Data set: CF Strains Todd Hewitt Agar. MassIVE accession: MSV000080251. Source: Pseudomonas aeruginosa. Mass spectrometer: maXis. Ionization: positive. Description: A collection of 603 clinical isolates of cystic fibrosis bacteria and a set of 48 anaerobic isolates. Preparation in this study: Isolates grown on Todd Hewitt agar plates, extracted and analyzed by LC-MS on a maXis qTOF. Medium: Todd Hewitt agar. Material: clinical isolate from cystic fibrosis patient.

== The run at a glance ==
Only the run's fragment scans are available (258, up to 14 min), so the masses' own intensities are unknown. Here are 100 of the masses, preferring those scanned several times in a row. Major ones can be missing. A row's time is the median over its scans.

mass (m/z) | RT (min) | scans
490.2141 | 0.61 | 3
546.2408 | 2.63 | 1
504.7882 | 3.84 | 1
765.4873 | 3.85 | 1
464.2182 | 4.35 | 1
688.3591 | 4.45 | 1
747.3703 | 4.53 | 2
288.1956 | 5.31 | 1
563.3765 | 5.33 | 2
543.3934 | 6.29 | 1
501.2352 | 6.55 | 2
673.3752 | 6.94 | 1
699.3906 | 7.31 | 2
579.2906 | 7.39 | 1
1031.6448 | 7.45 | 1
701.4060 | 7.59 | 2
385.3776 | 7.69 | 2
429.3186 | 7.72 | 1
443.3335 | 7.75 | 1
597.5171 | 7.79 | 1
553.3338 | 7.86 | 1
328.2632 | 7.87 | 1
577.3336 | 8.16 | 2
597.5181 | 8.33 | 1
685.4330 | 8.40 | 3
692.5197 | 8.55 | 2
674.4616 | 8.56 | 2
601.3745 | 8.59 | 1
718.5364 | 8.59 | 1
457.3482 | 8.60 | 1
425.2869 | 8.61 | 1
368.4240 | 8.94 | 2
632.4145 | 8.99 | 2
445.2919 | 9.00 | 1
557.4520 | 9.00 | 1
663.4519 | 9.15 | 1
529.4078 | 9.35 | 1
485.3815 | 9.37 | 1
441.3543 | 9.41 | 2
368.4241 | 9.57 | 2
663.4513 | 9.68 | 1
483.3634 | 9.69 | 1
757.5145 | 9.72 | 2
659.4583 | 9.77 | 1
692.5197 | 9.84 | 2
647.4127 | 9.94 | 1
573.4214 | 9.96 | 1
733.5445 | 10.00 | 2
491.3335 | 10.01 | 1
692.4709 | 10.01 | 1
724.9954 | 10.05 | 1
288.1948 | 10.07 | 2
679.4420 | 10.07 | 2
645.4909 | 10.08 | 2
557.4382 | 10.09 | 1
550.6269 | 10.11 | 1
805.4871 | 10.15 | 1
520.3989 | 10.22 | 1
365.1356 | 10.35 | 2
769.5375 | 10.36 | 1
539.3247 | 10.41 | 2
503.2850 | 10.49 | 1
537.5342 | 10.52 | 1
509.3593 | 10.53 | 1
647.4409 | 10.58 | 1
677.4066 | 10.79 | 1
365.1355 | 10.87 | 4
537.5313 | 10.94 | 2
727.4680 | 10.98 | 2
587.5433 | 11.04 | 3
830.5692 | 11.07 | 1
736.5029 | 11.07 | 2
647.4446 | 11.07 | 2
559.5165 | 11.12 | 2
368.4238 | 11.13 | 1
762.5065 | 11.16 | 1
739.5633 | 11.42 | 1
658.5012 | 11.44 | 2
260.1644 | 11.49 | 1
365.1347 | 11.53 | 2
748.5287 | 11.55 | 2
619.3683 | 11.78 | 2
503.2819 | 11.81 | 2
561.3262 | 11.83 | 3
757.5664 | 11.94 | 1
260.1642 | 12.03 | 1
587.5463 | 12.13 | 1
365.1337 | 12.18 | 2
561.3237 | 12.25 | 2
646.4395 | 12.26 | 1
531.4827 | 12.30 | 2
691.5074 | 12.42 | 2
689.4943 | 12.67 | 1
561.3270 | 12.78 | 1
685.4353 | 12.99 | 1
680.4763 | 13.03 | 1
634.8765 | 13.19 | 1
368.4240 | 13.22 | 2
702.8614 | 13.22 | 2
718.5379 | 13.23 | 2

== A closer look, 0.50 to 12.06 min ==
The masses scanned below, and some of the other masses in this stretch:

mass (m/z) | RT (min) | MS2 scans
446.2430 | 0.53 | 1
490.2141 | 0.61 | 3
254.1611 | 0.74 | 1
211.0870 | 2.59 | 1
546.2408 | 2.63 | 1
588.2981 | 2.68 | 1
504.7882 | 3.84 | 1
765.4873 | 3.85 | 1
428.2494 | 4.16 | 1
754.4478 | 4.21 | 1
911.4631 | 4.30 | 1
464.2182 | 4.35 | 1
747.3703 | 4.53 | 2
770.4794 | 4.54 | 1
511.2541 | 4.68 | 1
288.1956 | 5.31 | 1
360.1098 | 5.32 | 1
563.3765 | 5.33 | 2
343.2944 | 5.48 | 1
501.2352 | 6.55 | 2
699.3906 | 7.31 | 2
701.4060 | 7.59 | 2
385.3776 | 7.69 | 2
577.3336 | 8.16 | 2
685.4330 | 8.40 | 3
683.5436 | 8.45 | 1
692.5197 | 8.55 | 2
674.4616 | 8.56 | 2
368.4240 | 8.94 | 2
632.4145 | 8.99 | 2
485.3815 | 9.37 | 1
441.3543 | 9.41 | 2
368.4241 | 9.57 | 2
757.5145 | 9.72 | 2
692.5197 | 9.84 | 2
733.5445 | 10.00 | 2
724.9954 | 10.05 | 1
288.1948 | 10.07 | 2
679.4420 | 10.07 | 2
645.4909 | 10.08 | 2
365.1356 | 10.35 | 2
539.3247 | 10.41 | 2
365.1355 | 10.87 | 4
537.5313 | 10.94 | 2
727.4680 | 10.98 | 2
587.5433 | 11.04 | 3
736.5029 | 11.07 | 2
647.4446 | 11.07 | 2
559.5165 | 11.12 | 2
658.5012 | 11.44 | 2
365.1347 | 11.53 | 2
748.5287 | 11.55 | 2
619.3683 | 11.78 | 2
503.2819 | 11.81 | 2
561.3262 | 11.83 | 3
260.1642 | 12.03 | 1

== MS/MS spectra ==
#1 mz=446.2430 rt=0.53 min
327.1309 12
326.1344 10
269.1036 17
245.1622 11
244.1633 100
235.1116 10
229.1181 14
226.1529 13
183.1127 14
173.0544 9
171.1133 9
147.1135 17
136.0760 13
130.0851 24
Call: Ion C19H36N5O5S+, likely [M+H]+ of C19H35N5O5S; structure open. Estimated probability 0.92. Class: Polypeptides. A better scan would help confirm this.
Fragment ions:
- 244.1633 C11H22N3O3+
- 229.1181 C10H17N2O4+
- 226.1529 C11H20N3O2+
- 183.1127 C9H15N2O2+
- 173.0544 C6H9N2O4+
- 171.1133 C8H15N2O2+
- 147.1135 C6H15N2O2+
- 136.0760 C8H10NO+
- 130.0851 C6H12NO2+
Candidates for C19H35N5O5S [M+H]+, with the chance of each:
- CSCCC(N)C(=O)NC(C)C(=O)N1CCCC1C(=O)NC(CCCCN)C(=O)O (in silico): 0.19
- none of these: 0.81

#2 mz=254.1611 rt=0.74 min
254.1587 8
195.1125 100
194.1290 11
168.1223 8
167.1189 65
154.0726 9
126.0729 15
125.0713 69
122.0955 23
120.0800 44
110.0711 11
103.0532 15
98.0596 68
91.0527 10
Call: [M+H]+ of C11H19N5O2; a weak lead is Verpacamide A, NC(N)=NCCCC1NC(=O)C2CCCN2C1=O or something close to it. Estimated probability 0.63. Class: Carboxylic acids and derivatives.
Fragment ions:
- 254.1587 C11H20N5O2+ precursor
- 195.1125 C10H15N2O2+ loss of CH5N3
- 194.1290 C10H16N3O+ loss of CH4N2O
- 154.0726 C5H8N5O+
- 125.0713 C6H9N2O+
- 122.0955 C8H12N+
- 120.0800 C8H10N+
- 110.0711 C5H8N3+
- 103.0532 C8H7+
- 98.0596 C5H8NO+
- 91.0527 C7H7+

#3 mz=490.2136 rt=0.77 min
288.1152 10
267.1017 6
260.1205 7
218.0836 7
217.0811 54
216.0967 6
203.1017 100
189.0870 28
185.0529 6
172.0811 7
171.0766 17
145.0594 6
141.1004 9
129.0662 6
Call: Tentative composition C19H32N5O10+. Estimated probability 0.69.
Fragment ions:
- 288.1152 C6H18N5O8+
- 260.1205 C5H18N5O7+
- 217.0811 C8H13N2O5+
- 216.0967 C8H14N3O4+
- 203.1017 C8H15N2O4+
- 189.0870 C7H13N2O4+
- 171.0766 C7H11N2O3+
- 145.0594 C5H9N2O3+
- 129.0662 C5H9N2O2+

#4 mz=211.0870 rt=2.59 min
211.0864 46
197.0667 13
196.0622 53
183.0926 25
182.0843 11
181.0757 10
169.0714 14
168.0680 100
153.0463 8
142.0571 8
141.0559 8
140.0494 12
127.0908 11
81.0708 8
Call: Ion C13H11N2O+, likely [M+H]+ of C13H10N2O; structure open. Estimated probability 0.95.
Fragment ions:
- 211.0864 C13H11N2O+ precursor
- 183.0926 C12H11N2+ loss of CO
- 181.0757 C12H9N2+ loss of CH2O
- 140.0494 C10H6N+ loss of C3H5NO
Candidates, with the chance of each:
- Pyocyanin, C[n+]1c2ccccc2nc2c([O-])cccc21 as [M+H]+: 0.23
- C[n+]1c2ccccc2nc2cc(O)ccc21 as [M]+: 0.06
- none of these: 0.71

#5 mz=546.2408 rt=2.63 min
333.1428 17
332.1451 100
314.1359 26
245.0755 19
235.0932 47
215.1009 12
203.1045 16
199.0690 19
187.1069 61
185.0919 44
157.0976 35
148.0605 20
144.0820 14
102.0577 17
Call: Ion C22H36N5O11+, likely [M+H]+ of C22H35N5O11; structure open. Estimated probability 0.80. Class: Polypeptides. A better scan would help confirm this.
Fragment ions:
- 333.1428 C17H21N2O5+
- 332.1451 C13H22N3O7+
- 314.1359 C13H20N3O6+
- 245.0755 C9H13N2O6+
- 235.0932 C8H15N2O6+
- 215.1009 C9H15N2O4+
- 187.1069 C8H15N2O3+
- 185.0919 C8H13N2O3+
- 157.0976 C7H13N2O2+
Candidates for C22H35N5O11 [M+H]+, with the chance of each:
- CC(C)C(NC(=O)C(N)CC(=O)O)C(=O)N1CCCC1C(=O)NC(CO)C(=O)NC(CCC(=O)O)C(=O)O (in silico): 0.15
- none of these: 0.85

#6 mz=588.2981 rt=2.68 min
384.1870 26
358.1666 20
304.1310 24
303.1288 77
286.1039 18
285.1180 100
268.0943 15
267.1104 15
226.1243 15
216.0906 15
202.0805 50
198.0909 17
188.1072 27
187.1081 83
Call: Ion C24H42N7O10+, likely [M+H]+ of C24H41N7O10; structure open. Estimated probability 0.87. Class: Carboxylic acids and derivatives. A better scan would help confirm this.
Fragment ions:
- 202.0805 C7H12N3O4+
- 198.0909 C13H12NO+
- 188.1072 C12H14NO+
- 187.1081 C8H15N2O3+

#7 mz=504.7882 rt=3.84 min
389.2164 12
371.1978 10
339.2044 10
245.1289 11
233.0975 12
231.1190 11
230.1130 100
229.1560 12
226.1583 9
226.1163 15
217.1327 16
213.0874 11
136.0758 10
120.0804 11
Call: Low-mass fragments fit 120.0804 C8H10N+. No confident formula. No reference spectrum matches.

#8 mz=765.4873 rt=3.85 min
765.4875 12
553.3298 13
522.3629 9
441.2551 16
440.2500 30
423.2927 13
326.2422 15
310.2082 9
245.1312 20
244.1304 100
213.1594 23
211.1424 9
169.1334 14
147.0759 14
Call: Ion C37H65N8O9+, likely [M+H]+ of C37H64N8O9; structure open. Estimated probability 0.73.
Fragment ions:
- 765.4875 C37H65N8O9+ precursor
- 326.2422 C17H32N3O3+
- 310.2082 C11H28N5O5+
- 213.1594 C11H21N2O2+
- 169.1334 C9H17N2O+
- 147.0759 C5H11N2O3+

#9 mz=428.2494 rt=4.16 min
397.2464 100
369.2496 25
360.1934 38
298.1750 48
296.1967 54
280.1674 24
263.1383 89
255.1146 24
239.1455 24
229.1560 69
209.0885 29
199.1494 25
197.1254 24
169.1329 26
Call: Tentative composition C19H34N5O6+. The call may need more than this one scan. Estimated probability 0.66.
Fragment ions:
- 369.2496 C18H33N4O4+ loss of CHNO2
- 298.1750 C14H24N3O4+
- 296.1967 C15H26N3O3+
- 263.1383 C14H19N2O3+
- 197.1254 C5H17N4O4+
- 169.1329 C9H17N2O+

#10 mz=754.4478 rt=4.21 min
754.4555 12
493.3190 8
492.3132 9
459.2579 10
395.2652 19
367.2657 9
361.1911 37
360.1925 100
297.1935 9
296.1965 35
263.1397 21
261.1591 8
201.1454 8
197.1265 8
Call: Ion C39H60N7O8+, likely [M+H]+ of C39H59N7O8; structure open. Estimated probability 0.87. Class: Polypeptides.
Fragment ions:
- 754.4555 C39H60N7O8+ precursor
- 296.1965 C15H26N3O3+
- 263.1397 C14H19N2O3+
- 261.1591 C15H21N2O2+
- 201.1454 C7H17N6O+
Candidates for C39H59N7O8 [M+H]+, with the chance of each:
- CC(C)C(N)C(=O)N1CCCC1C(=O)NC(C(=O)NC(C(=O)N1CCCC1C(=O)N1CCCC1C(=O)NC(Cc1ccccc1)C(=O)O)C(C)C)C(C)C (in silico): 0.19
- CC(C)C(NC(=O)C1CCCN1)C(=O)NC(C(=O)NC(C(=O)N1CCCC1C(=O)N1CCCC1C(=O)NC(Cc1ccccc1)C(=O)O)C(C)C)C(C)C (in silico): 0.03
- none of these: 0.78

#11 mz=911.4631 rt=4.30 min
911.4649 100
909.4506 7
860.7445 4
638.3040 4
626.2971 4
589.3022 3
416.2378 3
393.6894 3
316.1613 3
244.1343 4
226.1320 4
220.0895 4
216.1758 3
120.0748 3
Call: Ion C46H64N8NaO10+, likely [M+Na]+ of C46H64N8O10; structure open. Estimated probability 0.88. Class: Carboxylic acids and derivatives. This ion alone may not settle the call.

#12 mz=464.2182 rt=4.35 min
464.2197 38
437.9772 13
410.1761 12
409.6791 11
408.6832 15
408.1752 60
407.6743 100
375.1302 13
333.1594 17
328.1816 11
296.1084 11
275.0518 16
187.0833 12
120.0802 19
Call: Low-mass fragments fit 120.0802 C8H10N+. No confident formula. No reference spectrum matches.

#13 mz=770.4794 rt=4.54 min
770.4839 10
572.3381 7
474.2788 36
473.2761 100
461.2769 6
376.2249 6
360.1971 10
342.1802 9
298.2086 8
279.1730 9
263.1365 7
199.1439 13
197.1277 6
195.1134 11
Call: Ion C40H64N7O8+, likely [M+H]+ of C40H63N7O8; structure open. Estimated probability 0.91. Class: Polypeptides.
Fragment ions:
- 770.4839 C40H64N7O8+ precursor
- 342.1802 C19H24N3O3+
- 298.2086 C10H28N5O5+
- 279.1730 C20H23O+
- 199.1439 C10H19N2O2+
- 197.1277 C10H17N2O2+
- 195.1134 C10H15N2O2+
Candidates for C40H63N7O8 [M+H]+, with the chance of each:
- CC(C)CC(NC(=O)C(Cc1ccccc1)NC(=O)C1CCCN1C(=O)C1CCCN1C(=O)C(NC(=O)C(NC(=O)C(N)C(C)C)C(C)C)C(C)C)C(=O)O (in silico): 0.15
- none of these: 0.85

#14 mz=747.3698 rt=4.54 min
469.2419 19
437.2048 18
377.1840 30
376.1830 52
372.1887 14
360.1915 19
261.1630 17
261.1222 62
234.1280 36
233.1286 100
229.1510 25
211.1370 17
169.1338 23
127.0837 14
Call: Ion C39H51N6O9+, likely [M+H]+ of C39H50N6O9; structure open. A better scan would help confirm this. Estimated probability 0.86.
Fragment ions:
- 377.1840 C23H25N2O3+
- 360.1915 C19H26N3O4+
- 261.1630 C20H21+
- 261.1222 C14H17N2O3+
- 234.1280 C17H16N+
- 233.1286 C13H17N2O2+
- 169.1338 C9H17N2O+

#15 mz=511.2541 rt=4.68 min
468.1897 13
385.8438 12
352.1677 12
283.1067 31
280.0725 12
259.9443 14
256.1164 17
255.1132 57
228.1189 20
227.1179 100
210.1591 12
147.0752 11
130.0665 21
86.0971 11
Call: Ion C27H35N4O6+, likely [M+H]+ of C27H34N4O6; structure open. A better scan would help confirm this. Estimated probability 0.89.
Fragment ions:
- 352.1677 C25H22NO+
- 283.1067 C16H15N2O3+
- 255.1132 C15H15N2O2+
- 227.1179 C14H15N2O+
- 210.1591 C11H20N3O+
- 147.0752 C5H11N2O3+
- 86.0971 C5H12N+

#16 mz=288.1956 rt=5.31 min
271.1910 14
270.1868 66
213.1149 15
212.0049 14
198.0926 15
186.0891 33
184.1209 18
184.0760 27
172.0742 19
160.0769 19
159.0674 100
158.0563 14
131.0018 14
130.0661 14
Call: The ion is C18H26NO2+. Some main peaks are unassigned, so the spectrum may be mixed.

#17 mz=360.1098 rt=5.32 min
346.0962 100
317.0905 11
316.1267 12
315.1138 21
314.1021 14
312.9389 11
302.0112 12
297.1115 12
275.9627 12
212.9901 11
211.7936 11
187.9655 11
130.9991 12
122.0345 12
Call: Mass differences fit CH2O2 to 314.1021. Tentative formulas, best first: C18H19ClN3O3+, score 0.23. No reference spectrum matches.

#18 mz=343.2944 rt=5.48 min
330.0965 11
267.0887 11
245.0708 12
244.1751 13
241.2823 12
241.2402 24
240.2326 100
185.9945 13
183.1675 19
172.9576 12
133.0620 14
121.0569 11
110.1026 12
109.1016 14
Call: The ion is C19H39N2O3+.

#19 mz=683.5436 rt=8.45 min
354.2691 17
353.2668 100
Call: The ion is C38H76NaO8+. Estimated probability 0.99.

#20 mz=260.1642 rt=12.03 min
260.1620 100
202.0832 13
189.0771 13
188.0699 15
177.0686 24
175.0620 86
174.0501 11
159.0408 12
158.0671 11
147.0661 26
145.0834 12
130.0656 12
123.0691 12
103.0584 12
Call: Ion C16H22NO2+, likely [M+H]+ of C16H21NO2; structure open. Estimated probability 0.99.
Fragment ions:
- 260.1620 C16H22NO2+ precursor
- 188.0699 C11H10NO2+ loss of C5H12
- 130.0656 C9H8N+
Candidates for C16H21NO2 [M+H]+, with the chance of each:
- 2-heptyl-3-hydroxy-4(1H)-Quinolone, CCCCCCCc1nc2ccccc2c(O)c1O: 0.21
- none of these: 0.79

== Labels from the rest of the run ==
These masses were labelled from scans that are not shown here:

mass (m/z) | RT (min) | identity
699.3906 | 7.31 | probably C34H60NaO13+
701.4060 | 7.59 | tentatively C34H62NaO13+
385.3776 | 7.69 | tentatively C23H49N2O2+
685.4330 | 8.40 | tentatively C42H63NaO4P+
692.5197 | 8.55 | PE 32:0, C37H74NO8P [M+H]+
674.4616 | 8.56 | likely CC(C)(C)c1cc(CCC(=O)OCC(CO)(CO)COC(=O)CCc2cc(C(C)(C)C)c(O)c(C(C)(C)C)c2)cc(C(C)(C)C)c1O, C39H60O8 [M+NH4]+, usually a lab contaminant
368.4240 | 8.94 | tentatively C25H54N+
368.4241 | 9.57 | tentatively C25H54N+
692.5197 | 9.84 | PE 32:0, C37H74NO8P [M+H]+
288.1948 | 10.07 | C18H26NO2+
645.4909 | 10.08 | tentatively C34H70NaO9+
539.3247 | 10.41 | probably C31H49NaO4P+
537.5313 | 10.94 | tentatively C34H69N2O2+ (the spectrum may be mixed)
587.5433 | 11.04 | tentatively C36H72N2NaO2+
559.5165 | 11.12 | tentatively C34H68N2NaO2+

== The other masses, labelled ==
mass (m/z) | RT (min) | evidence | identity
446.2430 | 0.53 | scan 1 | probably C19H35N5O5S [M+H]+
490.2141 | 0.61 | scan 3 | tentatively C19H32N5O10+
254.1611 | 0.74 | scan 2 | tentatively Verpacamide A or an isomer, C11H19N5O2 [M+H]+
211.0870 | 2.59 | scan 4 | probably C13H10N2O [M+H]+
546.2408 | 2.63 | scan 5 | probably C22H35N5O11 [M+H]+
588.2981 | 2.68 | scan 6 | probably C24H41N7O10 [M+H]+
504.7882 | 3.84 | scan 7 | unknown
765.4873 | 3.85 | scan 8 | probably C37H64N8O9 [M+H]+
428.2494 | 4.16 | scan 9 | tentatively C19H34N5O6+
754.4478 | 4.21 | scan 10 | probably C39H59N7O8 [M+H]+
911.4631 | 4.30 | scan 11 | probably C46H64N8O10 [M+Na]+
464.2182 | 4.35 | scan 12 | unknown
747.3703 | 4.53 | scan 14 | probably C39H50N6O9 [M+H]+
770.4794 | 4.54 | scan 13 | probably C40H63N7O8 [M+H]+
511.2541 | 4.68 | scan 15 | probably C27H34N4O6 [M+H]+
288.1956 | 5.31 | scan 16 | probably C18H26NO2+ (the spectrum may be mixed)
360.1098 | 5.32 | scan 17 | unknown
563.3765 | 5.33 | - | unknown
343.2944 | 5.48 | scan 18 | probably C19H39N2O3+
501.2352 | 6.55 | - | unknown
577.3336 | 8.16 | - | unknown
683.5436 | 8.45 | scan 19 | C38H76NaO8+
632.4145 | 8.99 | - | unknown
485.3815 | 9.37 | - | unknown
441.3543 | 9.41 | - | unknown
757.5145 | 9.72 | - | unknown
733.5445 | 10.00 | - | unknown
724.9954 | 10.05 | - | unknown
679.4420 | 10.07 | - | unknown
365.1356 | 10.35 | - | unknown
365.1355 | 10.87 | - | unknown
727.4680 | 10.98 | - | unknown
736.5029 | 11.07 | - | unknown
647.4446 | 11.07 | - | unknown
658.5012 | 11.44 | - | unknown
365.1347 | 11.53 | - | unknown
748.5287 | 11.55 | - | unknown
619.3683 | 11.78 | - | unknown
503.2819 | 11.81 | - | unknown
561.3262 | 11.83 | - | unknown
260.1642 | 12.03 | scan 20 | probably C16H21NO2 [M+H]+